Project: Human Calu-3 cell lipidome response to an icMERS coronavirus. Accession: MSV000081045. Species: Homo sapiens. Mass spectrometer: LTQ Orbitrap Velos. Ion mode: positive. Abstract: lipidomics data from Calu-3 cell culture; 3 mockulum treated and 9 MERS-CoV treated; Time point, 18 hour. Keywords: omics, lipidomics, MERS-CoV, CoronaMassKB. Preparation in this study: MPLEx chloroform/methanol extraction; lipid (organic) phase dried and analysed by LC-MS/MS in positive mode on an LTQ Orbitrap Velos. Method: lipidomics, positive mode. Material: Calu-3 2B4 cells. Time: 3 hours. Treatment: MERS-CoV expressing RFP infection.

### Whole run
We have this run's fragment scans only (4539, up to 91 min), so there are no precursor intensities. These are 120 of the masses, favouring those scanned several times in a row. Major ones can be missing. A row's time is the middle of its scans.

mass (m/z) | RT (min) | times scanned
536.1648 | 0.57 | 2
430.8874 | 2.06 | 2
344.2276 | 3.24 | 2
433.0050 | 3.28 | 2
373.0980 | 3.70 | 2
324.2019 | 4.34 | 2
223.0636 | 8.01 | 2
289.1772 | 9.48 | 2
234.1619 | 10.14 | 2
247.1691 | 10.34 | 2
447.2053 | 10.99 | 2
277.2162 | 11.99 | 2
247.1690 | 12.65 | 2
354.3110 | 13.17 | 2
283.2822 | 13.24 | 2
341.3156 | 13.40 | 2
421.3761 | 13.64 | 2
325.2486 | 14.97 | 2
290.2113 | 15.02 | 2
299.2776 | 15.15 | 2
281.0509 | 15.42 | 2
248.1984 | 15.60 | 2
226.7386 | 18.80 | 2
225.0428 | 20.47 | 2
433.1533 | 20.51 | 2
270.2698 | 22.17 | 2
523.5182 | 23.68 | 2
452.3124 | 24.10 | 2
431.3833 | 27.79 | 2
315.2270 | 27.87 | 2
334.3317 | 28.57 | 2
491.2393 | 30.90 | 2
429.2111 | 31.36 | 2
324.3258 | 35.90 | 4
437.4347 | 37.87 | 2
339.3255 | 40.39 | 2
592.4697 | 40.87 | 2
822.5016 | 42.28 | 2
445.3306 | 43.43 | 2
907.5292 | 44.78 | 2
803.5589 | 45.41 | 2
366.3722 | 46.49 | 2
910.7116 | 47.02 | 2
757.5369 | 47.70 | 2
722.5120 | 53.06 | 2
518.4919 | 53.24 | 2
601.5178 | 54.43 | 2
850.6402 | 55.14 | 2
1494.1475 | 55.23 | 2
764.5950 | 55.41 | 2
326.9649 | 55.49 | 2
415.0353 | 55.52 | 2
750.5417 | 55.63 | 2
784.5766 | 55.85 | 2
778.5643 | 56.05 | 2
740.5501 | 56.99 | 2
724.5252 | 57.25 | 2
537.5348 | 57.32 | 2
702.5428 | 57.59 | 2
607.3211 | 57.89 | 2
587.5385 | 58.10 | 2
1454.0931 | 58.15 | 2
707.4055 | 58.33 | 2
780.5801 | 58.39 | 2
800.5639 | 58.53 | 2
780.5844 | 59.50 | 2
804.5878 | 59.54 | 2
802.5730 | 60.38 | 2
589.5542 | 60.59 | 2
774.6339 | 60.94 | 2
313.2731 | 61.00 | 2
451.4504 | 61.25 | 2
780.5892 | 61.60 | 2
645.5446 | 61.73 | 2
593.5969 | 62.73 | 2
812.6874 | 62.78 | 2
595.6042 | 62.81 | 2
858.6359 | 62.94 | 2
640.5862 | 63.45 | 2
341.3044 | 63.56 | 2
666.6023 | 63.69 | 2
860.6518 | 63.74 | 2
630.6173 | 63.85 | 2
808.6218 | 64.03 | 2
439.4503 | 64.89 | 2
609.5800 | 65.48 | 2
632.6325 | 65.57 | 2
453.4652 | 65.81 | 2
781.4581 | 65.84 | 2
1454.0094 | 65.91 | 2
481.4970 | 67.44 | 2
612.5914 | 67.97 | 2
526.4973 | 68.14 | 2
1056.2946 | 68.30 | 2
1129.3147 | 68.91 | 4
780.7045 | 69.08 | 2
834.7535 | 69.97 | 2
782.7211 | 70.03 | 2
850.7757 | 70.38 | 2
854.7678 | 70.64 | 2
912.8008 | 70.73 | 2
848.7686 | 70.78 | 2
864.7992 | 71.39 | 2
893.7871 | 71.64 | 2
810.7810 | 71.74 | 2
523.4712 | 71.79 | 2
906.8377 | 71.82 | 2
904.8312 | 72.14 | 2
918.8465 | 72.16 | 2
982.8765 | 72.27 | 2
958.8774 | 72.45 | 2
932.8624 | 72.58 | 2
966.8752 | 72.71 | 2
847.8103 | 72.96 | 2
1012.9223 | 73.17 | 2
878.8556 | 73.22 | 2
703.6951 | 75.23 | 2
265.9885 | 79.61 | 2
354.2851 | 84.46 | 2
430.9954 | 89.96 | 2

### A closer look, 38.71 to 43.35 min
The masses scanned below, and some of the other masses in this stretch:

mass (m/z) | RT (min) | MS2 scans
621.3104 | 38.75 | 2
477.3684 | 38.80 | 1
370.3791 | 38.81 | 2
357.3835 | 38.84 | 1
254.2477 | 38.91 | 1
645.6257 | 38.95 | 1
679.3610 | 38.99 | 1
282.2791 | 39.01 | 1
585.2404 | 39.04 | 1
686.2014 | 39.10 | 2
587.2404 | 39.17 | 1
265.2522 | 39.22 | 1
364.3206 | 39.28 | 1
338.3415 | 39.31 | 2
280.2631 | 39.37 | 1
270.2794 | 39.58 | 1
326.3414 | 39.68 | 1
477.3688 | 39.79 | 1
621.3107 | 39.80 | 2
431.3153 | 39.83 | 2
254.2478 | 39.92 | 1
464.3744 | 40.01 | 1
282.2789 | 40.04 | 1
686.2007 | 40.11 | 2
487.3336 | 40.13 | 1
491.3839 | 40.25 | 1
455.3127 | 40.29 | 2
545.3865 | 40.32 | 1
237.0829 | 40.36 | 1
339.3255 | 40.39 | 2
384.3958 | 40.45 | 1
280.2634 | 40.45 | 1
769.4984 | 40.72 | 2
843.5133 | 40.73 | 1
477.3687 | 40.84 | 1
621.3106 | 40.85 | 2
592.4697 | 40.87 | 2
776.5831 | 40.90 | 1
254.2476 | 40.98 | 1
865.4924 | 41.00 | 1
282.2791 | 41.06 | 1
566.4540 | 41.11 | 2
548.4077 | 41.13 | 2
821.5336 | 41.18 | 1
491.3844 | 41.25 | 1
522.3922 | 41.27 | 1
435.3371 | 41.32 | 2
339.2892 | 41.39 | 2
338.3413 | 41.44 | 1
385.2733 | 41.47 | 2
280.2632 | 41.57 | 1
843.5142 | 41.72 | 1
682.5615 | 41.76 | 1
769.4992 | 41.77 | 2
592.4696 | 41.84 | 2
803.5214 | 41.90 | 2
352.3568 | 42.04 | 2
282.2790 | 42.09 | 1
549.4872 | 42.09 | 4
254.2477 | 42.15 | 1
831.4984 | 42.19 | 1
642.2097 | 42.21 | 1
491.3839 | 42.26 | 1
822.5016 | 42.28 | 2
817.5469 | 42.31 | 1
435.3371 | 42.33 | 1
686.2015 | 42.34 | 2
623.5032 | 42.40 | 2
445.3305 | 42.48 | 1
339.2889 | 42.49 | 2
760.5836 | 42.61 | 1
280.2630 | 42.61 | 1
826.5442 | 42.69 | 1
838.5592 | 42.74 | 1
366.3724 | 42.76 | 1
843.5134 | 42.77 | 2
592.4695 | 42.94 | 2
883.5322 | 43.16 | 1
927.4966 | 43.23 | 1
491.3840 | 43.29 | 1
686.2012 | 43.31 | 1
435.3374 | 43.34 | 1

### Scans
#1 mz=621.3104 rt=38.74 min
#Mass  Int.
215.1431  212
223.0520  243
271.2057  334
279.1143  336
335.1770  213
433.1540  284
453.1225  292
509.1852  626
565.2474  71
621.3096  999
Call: Peaks explained: 509.1852 C25H35O7P2+, 453.1225 C21H27O7P2+, 279.1143 C15H20O3P+, 271.2057 C19H27O+. Likely formula C33H50O7P2 ([M+H]+, ion C33H51O7P2+). (p = 0.96) Class: Benzene and substituted derivatives.

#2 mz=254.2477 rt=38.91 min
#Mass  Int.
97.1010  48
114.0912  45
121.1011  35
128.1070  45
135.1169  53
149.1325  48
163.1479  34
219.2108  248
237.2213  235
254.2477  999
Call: Fragments: 237.2213 C16H29O+, 219.2108 C16H27+, 135.1169 C10H15+, 128.1070 C7H14NO+, 114.0912 C6H12NO+, 97.1010 C7H13+. Likely formula C16H31NO ([M+H]+, ion C16H32NO+). (p = 0.91) Class: Fatty Acyls.

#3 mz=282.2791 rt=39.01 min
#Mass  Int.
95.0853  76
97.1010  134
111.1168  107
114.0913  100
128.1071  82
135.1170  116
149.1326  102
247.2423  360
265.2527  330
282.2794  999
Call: Neutral losses: H3N (ammonia) to 265.2527. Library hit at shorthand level: FA 18:1 amide | C18H35NO | [M+H]+. The chain is known only by its carbons and double bonds.

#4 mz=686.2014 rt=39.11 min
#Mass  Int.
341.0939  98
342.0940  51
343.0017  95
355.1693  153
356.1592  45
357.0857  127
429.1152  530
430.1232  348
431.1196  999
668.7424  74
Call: Reads as siloxane background ion. A better scan would help confirm this. (p = 0.93)

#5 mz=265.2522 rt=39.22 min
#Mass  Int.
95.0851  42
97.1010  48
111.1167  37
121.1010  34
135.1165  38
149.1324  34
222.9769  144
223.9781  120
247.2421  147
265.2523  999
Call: Peaks explained: 247.2421 C18H31+, 97.1010 C7H13+, 95.0851 C7H11+. The ion is C18H33O+. (p = 1.00) Class: Fatty Acyls.

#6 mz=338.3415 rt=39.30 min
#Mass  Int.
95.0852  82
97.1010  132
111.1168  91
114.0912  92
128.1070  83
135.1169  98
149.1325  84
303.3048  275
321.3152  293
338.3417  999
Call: Fragment formulas: 321.3152 C22H41O+, 303.3048 C22H39+. Lipid FA 22:1 amide (C22H43NO, [M+H]+), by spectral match. The chain is known only by its carbons and double bonds.

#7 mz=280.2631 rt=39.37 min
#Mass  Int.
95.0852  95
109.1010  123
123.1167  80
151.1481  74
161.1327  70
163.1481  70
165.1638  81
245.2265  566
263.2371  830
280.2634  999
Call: Assigned product ions: 263.2371 C18H31O+, 245.2265 C18H29+, 109.1010 C8H13+. The ion is C18H34NO+. (p = 1.00) Class: Fatty Acyls.

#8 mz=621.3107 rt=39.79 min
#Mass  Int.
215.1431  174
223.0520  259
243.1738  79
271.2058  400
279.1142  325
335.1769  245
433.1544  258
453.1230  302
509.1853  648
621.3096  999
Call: Fragments: 509.1853 C25H35O7P2+, 453.1230 C21H27O7P2+, 433.1544 C19H31O7P2+, 279.1142 C15H20O3P+, 271.2058 C19H27O+, 223.0520 C11H12O3P+. Likely formula C33H50O7P2 ([M+H]+, ion C33H51O7P2+). (p = 0.96) Class: Benzene and substituted derivatives.

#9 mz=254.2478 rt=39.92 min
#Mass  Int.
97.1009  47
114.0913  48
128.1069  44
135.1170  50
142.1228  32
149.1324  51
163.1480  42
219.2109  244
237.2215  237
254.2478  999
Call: Fragments: 237.2215 C16H29O+, 219.2109 C16H27+, 135.1170 C10H15+, 114.0913 C6H12NO+. Likely formula C16H31NO ([M+H]+, ion C16H32NO+). (p = 0.91) Class: Fatty Acyls.

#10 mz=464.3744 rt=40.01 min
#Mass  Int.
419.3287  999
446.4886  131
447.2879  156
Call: Tentative composition C28H50NO4+. A better scan would help confirm this. Some main peaks are unassigned, so the spectrum may be mixed.

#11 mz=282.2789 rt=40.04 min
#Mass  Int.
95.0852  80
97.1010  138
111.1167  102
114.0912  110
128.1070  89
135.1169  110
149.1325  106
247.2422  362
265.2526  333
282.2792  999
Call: Fragments: 265.2526 C18H33O+, 247.2422 C18H31+. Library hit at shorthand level: FA 18:1 amide | C18H35NO | [M+H]+. Double-bond position and branching are not determined. Class: fatty acid amide.

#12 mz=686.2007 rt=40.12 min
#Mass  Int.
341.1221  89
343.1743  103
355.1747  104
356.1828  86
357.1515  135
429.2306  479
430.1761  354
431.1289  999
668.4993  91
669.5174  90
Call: Reads as siloxane background ion. A better scan would help confirm this. (p = 0.93)

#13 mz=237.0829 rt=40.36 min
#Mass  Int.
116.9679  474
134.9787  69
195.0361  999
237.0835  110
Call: Reads as inorganic or metal-containing ion. (p = 0.93)

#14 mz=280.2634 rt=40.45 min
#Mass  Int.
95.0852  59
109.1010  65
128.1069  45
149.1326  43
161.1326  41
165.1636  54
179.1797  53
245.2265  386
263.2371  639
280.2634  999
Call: Assigned ions: 263.2371 C18H31O+, 245.2265 C18H29+. The ion is C18H34NO+. (p = 1.00) Class: Fatty Acyls.

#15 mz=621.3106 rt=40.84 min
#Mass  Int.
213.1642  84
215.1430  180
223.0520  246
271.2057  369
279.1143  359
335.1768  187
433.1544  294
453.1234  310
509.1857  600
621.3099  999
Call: Assigned product ions: 509.1857 C25H35O7P2+, 279.1143 C15H20O3P+, 271.2057 C19H27O+. Likely formula C33H50O7P2 ([M+H]+, ion C33H51O7P2+). (p = 0.96)

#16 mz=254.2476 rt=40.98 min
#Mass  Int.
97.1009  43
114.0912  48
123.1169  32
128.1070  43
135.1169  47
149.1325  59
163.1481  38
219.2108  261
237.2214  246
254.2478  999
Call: Fragments: 237.2214 C16H29O+, 219.2108 C16H27+, 135.1169 C10H15+, 128.1070 C7H14NO+, 114.0912 C6H12NO+, 97.1009 C7H13+. Likely formula C16H31NO ([M+H]+, ion C16H32NO+). (p = 0.91) Class: Fatty Acyls.

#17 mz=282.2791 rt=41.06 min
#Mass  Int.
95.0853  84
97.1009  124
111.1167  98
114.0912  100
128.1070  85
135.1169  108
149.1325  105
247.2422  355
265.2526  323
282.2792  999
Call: Assigned product ions: 265.2526 C18H33O+, 247.2422 C18H31+. C18H35NO, seen as [M+H]+: FA 18:1 amide. Compound class: fatty acid amide.

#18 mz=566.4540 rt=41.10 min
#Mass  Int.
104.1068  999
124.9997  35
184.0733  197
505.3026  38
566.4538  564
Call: Fragments: 184.0733 C5H15NO4P+, 104.1068 C5H14NO+. Likely formula C30H64NO6P ([M+H]+, ion C30H65NO6P+). (p = 0.99)

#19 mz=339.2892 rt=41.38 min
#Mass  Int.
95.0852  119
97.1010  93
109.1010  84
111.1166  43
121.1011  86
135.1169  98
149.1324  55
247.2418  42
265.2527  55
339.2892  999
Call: Assigned ions: 135.1169 C10H15+, 95.0852 C7H11+. The ion is C21H39O3+. (p = 1.00)

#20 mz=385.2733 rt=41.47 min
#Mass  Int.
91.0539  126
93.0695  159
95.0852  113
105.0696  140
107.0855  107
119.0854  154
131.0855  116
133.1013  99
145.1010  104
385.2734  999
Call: Assigned product ions: 119.0854 C9H11+, 105.0696 C8H9+, 93.0695 C7H9+. The ion is C25H37O3+. (p = 1.00)

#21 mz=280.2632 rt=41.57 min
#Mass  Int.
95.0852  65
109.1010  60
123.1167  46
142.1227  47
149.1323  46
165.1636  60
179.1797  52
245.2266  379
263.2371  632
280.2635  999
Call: Assigned product ions: 263.2371 C18H31O+, 245.2266 C18H29+, 95.0852 C7H11+. The ion is C18H34NO+. (p = 1.00) Class: Fatty Acyls.

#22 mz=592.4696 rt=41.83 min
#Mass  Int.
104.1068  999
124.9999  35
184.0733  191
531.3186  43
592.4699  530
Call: Fragment formulas: 184.0733 C5H15NO4P+, 104.1068 C5H14NO+. [M+H]+ of LPC O-24:1, C32H66NO6P. (p = 0.94)

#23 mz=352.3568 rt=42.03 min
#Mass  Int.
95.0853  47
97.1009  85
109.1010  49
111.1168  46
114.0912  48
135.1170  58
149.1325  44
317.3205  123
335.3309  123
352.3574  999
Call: Peaks explained: 335.3309 C23H43O+, 317.3205 C23H41+. Likely formula C23H45NO ([M+H]+, ion C23H46NO+). (p = 0.97)

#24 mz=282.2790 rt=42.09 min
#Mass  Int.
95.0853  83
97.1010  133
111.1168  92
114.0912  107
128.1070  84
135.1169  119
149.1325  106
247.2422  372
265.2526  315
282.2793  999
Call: [M+H]+ of FA 18:1 amide, C18H35NO; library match, given at the level the spectrum supports.

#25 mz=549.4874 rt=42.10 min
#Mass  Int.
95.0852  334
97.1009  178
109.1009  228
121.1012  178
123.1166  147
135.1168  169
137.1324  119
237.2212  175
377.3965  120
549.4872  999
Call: Fragments: 121.1012 C9H13+, 109.1009 C8H13+, 97.1009 C7H13+, 95.0852 C7H11+. Likely formula C35H66O5 ([M+H-H2O]+, ion C35H65O4+). (p = 0.91) Class: Glycerolipids.

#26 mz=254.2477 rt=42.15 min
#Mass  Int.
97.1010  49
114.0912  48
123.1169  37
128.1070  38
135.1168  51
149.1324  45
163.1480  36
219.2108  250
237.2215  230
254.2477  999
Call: Fragment formulas: 237.2215 C16H29O+, 219.2108 C16H27+, 135.1168 C10H15+. Likely formula C16H31NO ([M+H]+, ion C16H32NO+). (p = 0.91) Class: Fatty Acyls.

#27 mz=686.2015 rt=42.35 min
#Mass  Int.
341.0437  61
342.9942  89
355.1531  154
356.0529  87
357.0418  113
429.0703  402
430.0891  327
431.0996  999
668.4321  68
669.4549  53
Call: Reads as siloxane background ion. A better scan would help confirm this. (p = 0.93)

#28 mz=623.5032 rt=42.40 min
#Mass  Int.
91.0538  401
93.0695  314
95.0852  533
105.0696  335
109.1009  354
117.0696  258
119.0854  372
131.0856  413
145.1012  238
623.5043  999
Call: Likely formula C41H68O5 ([M+H-H2O]+, ion C41H67O4+). (p = 0.95) Class: Glycerolipids.

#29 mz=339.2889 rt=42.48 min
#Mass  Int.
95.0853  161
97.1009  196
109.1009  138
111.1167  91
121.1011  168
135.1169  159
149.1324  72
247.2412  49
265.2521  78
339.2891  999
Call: Fragment formulas: 135.1169 C10H15+, 121.1011 C9H13+, 97.1009 C7H13+, 95.0853 C7H11+. The ion is C21H39O3+. (p = 1.00)

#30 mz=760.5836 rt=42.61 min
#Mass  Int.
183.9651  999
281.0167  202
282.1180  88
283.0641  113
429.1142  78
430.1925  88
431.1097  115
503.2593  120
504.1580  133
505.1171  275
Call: The ion is C42H83NO8P+. (p = 0.99) Class: Glycerophospholipids.

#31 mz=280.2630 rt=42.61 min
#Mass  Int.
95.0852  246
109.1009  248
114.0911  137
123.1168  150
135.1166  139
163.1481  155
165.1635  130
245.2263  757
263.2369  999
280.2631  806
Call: Precursor loses NH3 to 263.2369, H2O + NH3 to 245.2263. Fragments: 263.2369 C18H31O+, 245.2263 C18H29+, 109.1009 C8H13+. Likely the lipid FA 18:2 amide (C18H33NO, [M+H]+). (p = 0.70)

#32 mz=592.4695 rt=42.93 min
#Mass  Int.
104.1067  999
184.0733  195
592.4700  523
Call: Peaks explained: 184.0733 C5H15NO4P+, 104.1067 C5H14NO+. [M+H]+ of LPC O-24:1, C32H66NO6P. (p = 0.94)

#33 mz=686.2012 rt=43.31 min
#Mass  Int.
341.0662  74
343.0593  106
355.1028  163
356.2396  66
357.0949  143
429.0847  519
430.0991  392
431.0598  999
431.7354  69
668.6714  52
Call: Reads as siloxane background ion. A better scan would help confirm this. (p = 0.93)

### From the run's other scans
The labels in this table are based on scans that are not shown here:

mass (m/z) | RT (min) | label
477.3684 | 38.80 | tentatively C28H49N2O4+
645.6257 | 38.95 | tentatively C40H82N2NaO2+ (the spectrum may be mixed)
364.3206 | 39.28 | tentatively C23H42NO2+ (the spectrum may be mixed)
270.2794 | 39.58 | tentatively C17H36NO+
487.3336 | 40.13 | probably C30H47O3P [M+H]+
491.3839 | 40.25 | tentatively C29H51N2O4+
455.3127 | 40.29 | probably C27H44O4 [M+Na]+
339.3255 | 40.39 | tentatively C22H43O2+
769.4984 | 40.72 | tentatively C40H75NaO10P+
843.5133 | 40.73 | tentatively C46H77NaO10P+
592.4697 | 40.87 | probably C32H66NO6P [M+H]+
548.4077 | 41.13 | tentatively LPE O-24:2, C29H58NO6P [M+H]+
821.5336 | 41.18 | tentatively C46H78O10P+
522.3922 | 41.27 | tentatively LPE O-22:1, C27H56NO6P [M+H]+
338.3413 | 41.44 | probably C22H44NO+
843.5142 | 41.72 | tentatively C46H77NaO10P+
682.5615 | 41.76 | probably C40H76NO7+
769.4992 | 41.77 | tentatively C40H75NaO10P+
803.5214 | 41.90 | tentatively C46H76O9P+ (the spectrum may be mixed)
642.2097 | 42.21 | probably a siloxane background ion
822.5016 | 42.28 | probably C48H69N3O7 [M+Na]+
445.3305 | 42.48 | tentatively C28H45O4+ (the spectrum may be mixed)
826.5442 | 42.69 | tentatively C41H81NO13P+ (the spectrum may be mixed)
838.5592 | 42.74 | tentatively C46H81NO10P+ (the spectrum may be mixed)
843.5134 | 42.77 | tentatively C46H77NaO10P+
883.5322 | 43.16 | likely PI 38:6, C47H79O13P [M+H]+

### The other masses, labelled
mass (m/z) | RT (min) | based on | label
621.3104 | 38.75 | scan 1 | probably C33H50O7P2 [M+H]+
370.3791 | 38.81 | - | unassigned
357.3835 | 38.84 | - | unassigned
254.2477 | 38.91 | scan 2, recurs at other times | probably C16H31NO [M+H]+ (perhaps background, or a peak's tail)
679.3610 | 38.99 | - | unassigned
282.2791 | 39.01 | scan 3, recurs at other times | putatively FA 18:1 amide, C18H35NO [M+H]+, usually a lab contaminant (perhaps background, or a peak's tail)
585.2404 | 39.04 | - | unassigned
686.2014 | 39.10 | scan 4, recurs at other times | probably a siloxane background ion (perhaps background, or a peak's tail)
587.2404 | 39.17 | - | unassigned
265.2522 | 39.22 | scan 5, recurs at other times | C18H33O+ (perhaps background, or a peak's tail)
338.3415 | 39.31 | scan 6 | putatively FA 22:1 amide, C22H43NO [M+H]+, usually a lab contaminant
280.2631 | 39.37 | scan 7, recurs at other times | C18H34NO+ (perhaps background, or a peak's tail)
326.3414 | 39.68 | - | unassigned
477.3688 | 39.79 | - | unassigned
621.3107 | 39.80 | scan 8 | probably C33H50O7P2 [M+H]+
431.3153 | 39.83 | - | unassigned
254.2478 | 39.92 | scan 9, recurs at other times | probably C16H31NO [M+H]+ (perhaps background, or a peak's tail)
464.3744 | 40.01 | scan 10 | tentatively C28H50NO4+ (the spectrum may be mixed)
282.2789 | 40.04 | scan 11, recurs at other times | putatively FA 18:1 amide, C18H35NO [M+H]+, usually a lab contaminant (perhaps background, or a peak's tail)
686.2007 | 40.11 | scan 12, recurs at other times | probably a siloxane background ion (perhaps background, or a peak's tail)
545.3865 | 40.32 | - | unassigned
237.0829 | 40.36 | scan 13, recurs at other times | probably an inorganic or metal-containing ion (perhaps background, or a peak's tail)
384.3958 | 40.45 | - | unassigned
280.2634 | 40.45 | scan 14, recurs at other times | C18H34NO+ (perhaps background, or a peak's tail)
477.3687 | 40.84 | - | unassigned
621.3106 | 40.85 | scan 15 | probably C33H50O7P2 [M+H]+
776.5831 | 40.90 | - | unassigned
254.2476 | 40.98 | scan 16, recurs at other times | probably C16H31NO [M+H]+ (perhaps background, or a peak's tail)
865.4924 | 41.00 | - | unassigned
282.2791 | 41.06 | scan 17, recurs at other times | putatively FA 18:1 amide, C18H35NO [M+H]+, usually a lab contaminant (perhaps background, or a peak's tail)
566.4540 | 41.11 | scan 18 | probably C30H64NO6P [M+H]+
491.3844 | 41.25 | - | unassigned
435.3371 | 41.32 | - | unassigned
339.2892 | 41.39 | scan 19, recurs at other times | C21H39O3+ (perhaps background, or a peak's tail)
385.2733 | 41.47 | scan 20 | C25H37O3+
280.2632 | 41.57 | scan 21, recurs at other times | C18H34NO+ (perhaps background, or a peak's tail)
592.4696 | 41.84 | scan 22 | LPC O-24:1, C32H66NO6P [M+H]+
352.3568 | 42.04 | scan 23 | probably C23H45NO [M+H]+
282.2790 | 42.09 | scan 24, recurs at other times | putatively FA 18:1 amide, C18H35NO [M+H]+, usually a lab contaminant (perhaps background, or a peak's tail)
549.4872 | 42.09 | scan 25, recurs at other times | probably C35H66O5 [M+H-H2O]+ (perhaps background, or a peak's tail)
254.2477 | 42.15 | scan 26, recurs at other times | probably C16H31NO [M+H]+ (perhaps background, or a peak's tail)
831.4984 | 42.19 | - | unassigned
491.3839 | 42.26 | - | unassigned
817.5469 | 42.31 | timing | probably [M+NH4]+ of the molecule that gives 822.5016 (C48H69N3O7)
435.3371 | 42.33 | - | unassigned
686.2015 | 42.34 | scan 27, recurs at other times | probably a siloxane background ion (perhaps background, or a peak's tail)
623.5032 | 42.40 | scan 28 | probably C41H68O5 [M+H-H2O]+
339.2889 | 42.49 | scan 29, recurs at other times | C21H39O3+ (perhaps background, or a peak's tail)
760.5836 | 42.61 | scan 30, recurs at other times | C42H83NO8P+ (perhaps background, or a peak's tail)
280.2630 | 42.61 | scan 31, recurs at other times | likely FA 18:2 amide, C18H33NO [M+H]+ (perhaps background, or a peak's tail)
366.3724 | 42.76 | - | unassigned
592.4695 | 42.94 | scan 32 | LPC O-24:1, C32H66NO6P [M+H]+
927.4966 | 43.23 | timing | probably [M+2Na-H]+ of the molecule that gives 883.5322 (likely PI 38:6)
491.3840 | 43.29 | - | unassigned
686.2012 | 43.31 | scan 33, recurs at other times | probably a siloxane background ion (perhaps background, or a peak's tail)
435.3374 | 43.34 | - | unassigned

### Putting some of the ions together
- At 42.28 min, 2 masses probably come from one molecule, C48H69N3O7: 822.5016 [M+Na]+ and 817.5469 [M+NH4]+.
- At 43.16 min, 2 masses probably come from one molecule, likely PI 38:6 (C47H79O13P): 883.5322 [M+H]+ and 927.4966 [M+2Na-H]+.